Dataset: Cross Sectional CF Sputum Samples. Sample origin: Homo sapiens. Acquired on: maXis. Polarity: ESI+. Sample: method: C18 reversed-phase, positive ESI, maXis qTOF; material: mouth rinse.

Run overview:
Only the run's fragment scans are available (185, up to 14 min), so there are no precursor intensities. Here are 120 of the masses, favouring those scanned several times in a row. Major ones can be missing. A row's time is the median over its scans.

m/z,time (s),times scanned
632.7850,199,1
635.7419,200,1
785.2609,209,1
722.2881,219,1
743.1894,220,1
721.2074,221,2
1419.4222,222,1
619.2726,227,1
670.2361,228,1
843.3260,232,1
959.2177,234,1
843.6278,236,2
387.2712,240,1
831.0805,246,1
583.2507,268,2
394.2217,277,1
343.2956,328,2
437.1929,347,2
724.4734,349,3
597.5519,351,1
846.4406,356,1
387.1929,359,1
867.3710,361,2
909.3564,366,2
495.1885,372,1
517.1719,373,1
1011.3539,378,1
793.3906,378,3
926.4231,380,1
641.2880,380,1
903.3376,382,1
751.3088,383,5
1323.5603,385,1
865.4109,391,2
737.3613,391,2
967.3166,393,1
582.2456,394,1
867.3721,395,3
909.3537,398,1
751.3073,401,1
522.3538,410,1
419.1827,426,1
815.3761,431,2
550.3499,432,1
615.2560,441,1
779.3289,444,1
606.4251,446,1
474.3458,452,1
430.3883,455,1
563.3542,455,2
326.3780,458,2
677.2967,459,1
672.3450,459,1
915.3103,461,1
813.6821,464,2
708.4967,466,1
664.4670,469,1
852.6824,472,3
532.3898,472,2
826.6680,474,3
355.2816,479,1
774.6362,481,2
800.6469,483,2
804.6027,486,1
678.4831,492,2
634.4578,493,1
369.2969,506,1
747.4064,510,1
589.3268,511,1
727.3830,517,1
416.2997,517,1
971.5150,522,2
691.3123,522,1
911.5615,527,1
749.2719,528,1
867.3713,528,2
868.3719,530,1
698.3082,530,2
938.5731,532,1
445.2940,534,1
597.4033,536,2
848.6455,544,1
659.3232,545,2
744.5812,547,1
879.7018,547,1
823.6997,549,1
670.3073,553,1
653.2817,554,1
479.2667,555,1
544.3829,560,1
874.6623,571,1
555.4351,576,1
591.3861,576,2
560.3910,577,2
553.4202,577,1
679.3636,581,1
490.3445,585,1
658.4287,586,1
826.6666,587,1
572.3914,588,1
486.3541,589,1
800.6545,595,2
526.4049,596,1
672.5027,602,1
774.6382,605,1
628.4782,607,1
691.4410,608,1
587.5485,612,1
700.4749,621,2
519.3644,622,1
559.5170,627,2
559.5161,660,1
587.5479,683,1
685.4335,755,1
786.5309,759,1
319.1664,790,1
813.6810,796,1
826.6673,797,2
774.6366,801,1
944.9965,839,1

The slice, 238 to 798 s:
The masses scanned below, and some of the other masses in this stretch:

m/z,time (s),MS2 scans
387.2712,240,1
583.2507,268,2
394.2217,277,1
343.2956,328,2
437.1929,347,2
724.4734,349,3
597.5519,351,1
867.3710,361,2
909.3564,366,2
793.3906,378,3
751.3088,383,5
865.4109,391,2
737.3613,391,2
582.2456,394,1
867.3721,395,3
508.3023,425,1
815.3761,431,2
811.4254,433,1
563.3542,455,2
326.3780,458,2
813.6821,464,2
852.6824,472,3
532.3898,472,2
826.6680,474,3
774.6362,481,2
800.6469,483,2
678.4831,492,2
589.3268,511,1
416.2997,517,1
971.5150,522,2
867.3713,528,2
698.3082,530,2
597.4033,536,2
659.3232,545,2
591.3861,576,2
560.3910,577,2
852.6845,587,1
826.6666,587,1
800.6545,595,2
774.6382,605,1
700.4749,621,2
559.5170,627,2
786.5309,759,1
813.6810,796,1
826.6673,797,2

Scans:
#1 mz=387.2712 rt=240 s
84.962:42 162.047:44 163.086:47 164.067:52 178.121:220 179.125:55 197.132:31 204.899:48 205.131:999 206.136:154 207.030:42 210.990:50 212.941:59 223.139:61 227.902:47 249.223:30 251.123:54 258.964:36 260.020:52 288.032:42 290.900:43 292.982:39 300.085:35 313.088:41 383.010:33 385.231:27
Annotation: No formula scored well. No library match.

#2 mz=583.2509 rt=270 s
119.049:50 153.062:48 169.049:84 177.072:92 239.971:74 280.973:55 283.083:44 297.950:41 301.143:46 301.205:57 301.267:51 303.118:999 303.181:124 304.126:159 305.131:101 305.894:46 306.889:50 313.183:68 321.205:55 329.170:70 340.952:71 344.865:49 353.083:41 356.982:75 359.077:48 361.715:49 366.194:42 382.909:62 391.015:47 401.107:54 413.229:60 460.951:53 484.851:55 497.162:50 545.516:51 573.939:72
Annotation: Tentative composition C30H40NaO10+. (p = 0.59).
Annotated peaks: m/z 119.049 C8H7O+; m/z 169.049 C8H9O4+; m/z 303.181 C15H27O6+; m/z 329.170 C18H26NaO4+; m/z 353.083 C14H18NaO9+; m/z 359.077 C18H15O8+; m/z 413.229 C23H34NaO5+

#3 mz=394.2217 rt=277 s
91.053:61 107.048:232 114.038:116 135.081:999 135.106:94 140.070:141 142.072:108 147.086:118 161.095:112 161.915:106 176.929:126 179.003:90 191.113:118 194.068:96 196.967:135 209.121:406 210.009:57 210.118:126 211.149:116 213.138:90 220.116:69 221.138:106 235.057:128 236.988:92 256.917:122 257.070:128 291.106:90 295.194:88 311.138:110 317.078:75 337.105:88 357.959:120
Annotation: Composition C21H32NO6+; not identified further. (p = 0.92).
Annotated peaks: m/z 91.053 C7H7+; m/z 135.081 C9H11O+; m/z 161.095 C11H13O+; m/z 209.121 C15H15N+•; m/z 211.149 C16H19+

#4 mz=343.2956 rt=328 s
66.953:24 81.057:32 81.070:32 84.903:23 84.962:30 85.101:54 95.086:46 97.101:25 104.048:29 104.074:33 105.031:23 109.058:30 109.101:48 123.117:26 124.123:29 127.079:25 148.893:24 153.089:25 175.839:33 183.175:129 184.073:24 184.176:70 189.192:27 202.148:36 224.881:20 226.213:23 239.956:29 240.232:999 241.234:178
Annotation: Composition C19H39N2O3+; not identified further. (p = 1.00). Class: Carboxylic acids and derivatives.
Annotated peaks: m/z 85.101 C6H13+; m/z 95.086 C7H11+; m/z 109.101 C8H13+; m/z 183.175 C12H23O+; m/z 240.232 C15H30NO+

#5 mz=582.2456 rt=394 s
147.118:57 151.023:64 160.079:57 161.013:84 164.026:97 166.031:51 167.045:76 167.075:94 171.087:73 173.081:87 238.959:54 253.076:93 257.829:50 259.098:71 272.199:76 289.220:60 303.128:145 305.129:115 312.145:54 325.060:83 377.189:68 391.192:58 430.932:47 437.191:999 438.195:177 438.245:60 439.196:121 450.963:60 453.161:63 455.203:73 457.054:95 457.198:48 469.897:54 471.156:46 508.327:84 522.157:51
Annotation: Low-mass fragments fit 171.087 C6H11N4O2+, 147.118 C11H15+. No formula scored well. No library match.

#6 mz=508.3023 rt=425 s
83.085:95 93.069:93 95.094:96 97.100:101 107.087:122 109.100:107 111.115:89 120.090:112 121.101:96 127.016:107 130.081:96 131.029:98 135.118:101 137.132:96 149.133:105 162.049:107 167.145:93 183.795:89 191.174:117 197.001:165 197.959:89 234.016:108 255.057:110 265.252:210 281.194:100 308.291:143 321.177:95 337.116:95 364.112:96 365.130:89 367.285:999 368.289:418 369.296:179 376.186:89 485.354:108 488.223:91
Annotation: Ion C24H47NO8P+, likely [M+H]+ of C24H46NO8P; structure open. (p = 0.97).
Annotated peaks: m/z 83.085 C6H11+; m/z 93.069 C7H9+; m/z 97.100 C7H13+; m/z 109.100 C8H13+; m/z 121.101 C9H13+; m/z 127.016 C2H8O4P+; m/z 135.118 C10H15+; m/z 137.132 C10H17+; m/z 149.133 C11H17+; m/z 197.001 C8H6O4P+; m/z 234.016 C7H9NO6P+; m/z 265.252 C18H33O+; m/z 367.285 C22H39O4+; m/z 376.186 C17H31NO6P+

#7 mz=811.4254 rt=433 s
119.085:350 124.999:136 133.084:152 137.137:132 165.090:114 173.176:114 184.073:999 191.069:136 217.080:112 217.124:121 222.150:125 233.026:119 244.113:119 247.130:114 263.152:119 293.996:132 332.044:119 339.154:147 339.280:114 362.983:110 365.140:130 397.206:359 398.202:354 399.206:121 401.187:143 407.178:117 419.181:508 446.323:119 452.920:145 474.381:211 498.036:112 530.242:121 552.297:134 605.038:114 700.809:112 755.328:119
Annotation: Low-mass fragments fit 173.176 C8H21N4+, 119.085 C9H11+. No formula scored well. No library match.

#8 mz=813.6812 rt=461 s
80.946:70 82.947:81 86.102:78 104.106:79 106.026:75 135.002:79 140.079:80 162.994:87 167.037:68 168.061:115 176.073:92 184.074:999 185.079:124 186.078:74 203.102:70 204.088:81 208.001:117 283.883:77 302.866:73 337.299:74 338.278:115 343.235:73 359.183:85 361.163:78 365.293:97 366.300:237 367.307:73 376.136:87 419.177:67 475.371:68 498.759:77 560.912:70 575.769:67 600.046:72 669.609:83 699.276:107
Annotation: sphingomyelin; SM 42:2;O2; C47H93N2O6P; [M+H]+.
Annotated peaks: m/z 104.106 C5H14NO+; m/z 184.074 C5H15NO4P+; m/z 208.001 C5H7NO6P+; m/z 343.235 C14H36N2O5P+; m/z 366.300 C22H40NO3+; m/z 367.307 C18H44N2O3P+

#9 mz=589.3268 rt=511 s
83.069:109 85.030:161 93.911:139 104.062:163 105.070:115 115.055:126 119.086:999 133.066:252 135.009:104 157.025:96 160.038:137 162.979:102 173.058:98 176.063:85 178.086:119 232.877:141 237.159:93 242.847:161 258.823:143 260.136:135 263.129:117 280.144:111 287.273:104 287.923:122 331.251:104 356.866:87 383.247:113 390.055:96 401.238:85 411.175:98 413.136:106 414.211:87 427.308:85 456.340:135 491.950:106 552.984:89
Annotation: Low-mass fragments fit 119.086 C9H11+, 115.055 C9H7+, 105.070 C8H9+. No formula scored well. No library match.

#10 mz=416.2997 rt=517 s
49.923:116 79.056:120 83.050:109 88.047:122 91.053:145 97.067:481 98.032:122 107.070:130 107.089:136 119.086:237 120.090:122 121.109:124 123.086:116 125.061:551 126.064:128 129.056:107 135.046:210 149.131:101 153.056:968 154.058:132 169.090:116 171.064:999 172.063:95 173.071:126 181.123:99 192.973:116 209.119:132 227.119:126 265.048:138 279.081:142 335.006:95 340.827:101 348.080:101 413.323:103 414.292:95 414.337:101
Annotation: Low-mass fragments fit 119.086 C9H11+, 107.070 C4H11O3+. No formula scored well. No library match.

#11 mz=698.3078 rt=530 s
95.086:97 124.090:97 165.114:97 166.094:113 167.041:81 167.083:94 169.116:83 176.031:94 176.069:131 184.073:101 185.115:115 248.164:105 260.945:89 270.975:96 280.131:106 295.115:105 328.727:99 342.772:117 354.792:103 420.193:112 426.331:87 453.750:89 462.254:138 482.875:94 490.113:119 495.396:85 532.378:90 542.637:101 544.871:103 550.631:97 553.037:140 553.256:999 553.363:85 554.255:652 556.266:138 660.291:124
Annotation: Low-mass fragments fit 95.086 C7H11+. No formula scored well. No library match.

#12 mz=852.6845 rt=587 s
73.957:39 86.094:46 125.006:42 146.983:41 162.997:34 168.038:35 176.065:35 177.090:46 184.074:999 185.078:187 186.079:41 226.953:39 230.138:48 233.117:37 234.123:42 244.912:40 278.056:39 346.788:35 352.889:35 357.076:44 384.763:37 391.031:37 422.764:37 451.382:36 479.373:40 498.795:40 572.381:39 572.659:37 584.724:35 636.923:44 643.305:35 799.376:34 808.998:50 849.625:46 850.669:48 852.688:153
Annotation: Probably PC O-42:4, C50H94NO7P, as [M+H]+. (p = 0.74).
Annotated peaks: m/z 177.090 C11H13O2+; m/z 184.074 C5H15NO4P+; m/z 230.138 C11H20NO4+; m/z 852.688 C50H95NO7P+ (precursor)

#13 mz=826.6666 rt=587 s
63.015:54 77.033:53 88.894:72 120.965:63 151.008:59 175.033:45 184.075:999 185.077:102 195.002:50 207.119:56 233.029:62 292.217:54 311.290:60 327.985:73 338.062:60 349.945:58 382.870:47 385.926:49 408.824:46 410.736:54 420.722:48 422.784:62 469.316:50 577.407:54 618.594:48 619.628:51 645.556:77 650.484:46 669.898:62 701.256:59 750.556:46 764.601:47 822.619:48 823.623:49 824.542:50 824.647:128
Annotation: Lipid: PC O-40:3 (C48H92NO7P, [M+H]+).
Annotated peaks: m/z 184.075 C12H10NO+; m/z 618.594 C37H81NO3P+; m/z 645.556 C38H78O5P+

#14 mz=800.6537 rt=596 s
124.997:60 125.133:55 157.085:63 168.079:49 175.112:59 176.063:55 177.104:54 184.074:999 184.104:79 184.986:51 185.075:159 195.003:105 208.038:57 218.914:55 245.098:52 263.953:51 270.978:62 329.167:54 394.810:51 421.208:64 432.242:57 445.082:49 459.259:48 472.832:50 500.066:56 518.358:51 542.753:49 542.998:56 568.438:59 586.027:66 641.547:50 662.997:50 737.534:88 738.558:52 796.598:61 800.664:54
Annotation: Level 3: PC O-38:2 | C46H90NO7P | [M+H]+.
Annotated peaks: m/z 125.133 C9H17+; m/z 157.085 C8H13O3+; m/z 168.079 C5H15NO3P+; m/z 175.112 C12H15O+; m/z 184.986 C3H6O7P+; m/z 518.358 C27H53NO6P+

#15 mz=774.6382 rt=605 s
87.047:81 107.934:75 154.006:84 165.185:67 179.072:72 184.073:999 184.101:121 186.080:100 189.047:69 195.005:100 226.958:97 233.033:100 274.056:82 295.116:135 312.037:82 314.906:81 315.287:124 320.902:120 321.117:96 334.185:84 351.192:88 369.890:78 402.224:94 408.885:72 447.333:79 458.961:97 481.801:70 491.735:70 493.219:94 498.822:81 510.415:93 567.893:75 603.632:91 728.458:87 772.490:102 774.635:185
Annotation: Lipid: PC O-36:1 (C44H88NO7P, [M+H]+). Only the total of carbons and double bonds is known.
Annotated peaks: m/z 184.073 C5H15NO4P+; m/z 195.005 C5H8O6P+; m/z 351.192 C16H32O6P+; m/z 774.635 C44H89NO7P+ (precursor)

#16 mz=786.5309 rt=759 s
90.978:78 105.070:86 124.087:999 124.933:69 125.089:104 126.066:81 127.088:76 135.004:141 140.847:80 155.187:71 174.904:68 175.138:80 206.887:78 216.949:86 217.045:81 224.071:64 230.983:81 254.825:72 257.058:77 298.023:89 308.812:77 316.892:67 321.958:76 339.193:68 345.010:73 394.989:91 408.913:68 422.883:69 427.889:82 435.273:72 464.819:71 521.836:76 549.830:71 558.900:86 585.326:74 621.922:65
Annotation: Low-mass fragments fit 127.088 C6H11N2O+, 105.070 C8H9+. No formula scored well. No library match.

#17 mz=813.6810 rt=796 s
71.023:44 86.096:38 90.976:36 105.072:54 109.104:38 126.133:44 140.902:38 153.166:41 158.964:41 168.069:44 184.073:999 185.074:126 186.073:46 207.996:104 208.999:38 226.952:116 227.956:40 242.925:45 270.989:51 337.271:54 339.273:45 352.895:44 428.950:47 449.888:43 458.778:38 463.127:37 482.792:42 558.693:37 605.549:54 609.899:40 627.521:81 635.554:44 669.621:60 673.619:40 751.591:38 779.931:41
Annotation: Level 3: SM 42:2;O2 | C47H93N2O6P | [M+H]+.
Annotated peaks: m/z 184.073 C5H15NO4P+; m/z 627.521 C36H72N2O4P+; m/z 635.554 C40H76O3P+

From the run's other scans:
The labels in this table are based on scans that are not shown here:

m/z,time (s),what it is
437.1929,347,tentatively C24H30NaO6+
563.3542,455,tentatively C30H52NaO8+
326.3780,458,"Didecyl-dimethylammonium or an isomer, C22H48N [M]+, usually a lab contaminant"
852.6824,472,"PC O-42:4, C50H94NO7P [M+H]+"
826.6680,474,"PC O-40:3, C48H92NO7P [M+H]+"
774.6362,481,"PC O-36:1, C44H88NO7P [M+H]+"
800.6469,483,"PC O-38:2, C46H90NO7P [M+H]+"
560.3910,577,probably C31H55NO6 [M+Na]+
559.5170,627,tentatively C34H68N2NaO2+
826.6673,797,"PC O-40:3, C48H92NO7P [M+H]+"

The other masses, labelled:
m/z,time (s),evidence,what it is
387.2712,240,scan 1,unknown
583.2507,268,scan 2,tentatively C30H40NaO10+
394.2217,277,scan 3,C21H32NO6+
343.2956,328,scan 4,C19H39N2O3+
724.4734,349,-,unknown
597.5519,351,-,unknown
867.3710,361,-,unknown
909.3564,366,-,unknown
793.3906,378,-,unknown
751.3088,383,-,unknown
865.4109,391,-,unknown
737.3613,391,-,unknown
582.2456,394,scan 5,unknown
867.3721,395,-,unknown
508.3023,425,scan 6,probably C24H46NO8P [M+H]+
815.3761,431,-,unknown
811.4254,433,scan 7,unknown
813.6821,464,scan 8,"SM 42:2;O2, C47H93N2O6P [M+H]+"
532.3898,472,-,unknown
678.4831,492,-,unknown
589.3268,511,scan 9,unknown
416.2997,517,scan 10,unknown
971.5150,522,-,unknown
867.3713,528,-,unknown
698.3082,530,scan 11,unknown
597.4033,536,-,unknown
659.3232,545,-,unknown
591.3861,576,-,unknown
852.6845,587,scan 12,"likely PC O-42:4, C50H94NO7P [M+H]+"
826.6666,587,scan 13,"PC O-40:3, C48H92NO7P [M+H]+"
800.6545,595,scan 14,"PC O-38:2, C46H90NO7P [M+H]+"
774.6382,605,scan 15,"PC O-36:1, C44H88NO7P [M+H]+"
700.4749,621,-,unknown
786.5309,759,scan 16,unknown
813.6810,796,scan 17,"SM 42:2;O2, C47H93N2O6P [M+H]+"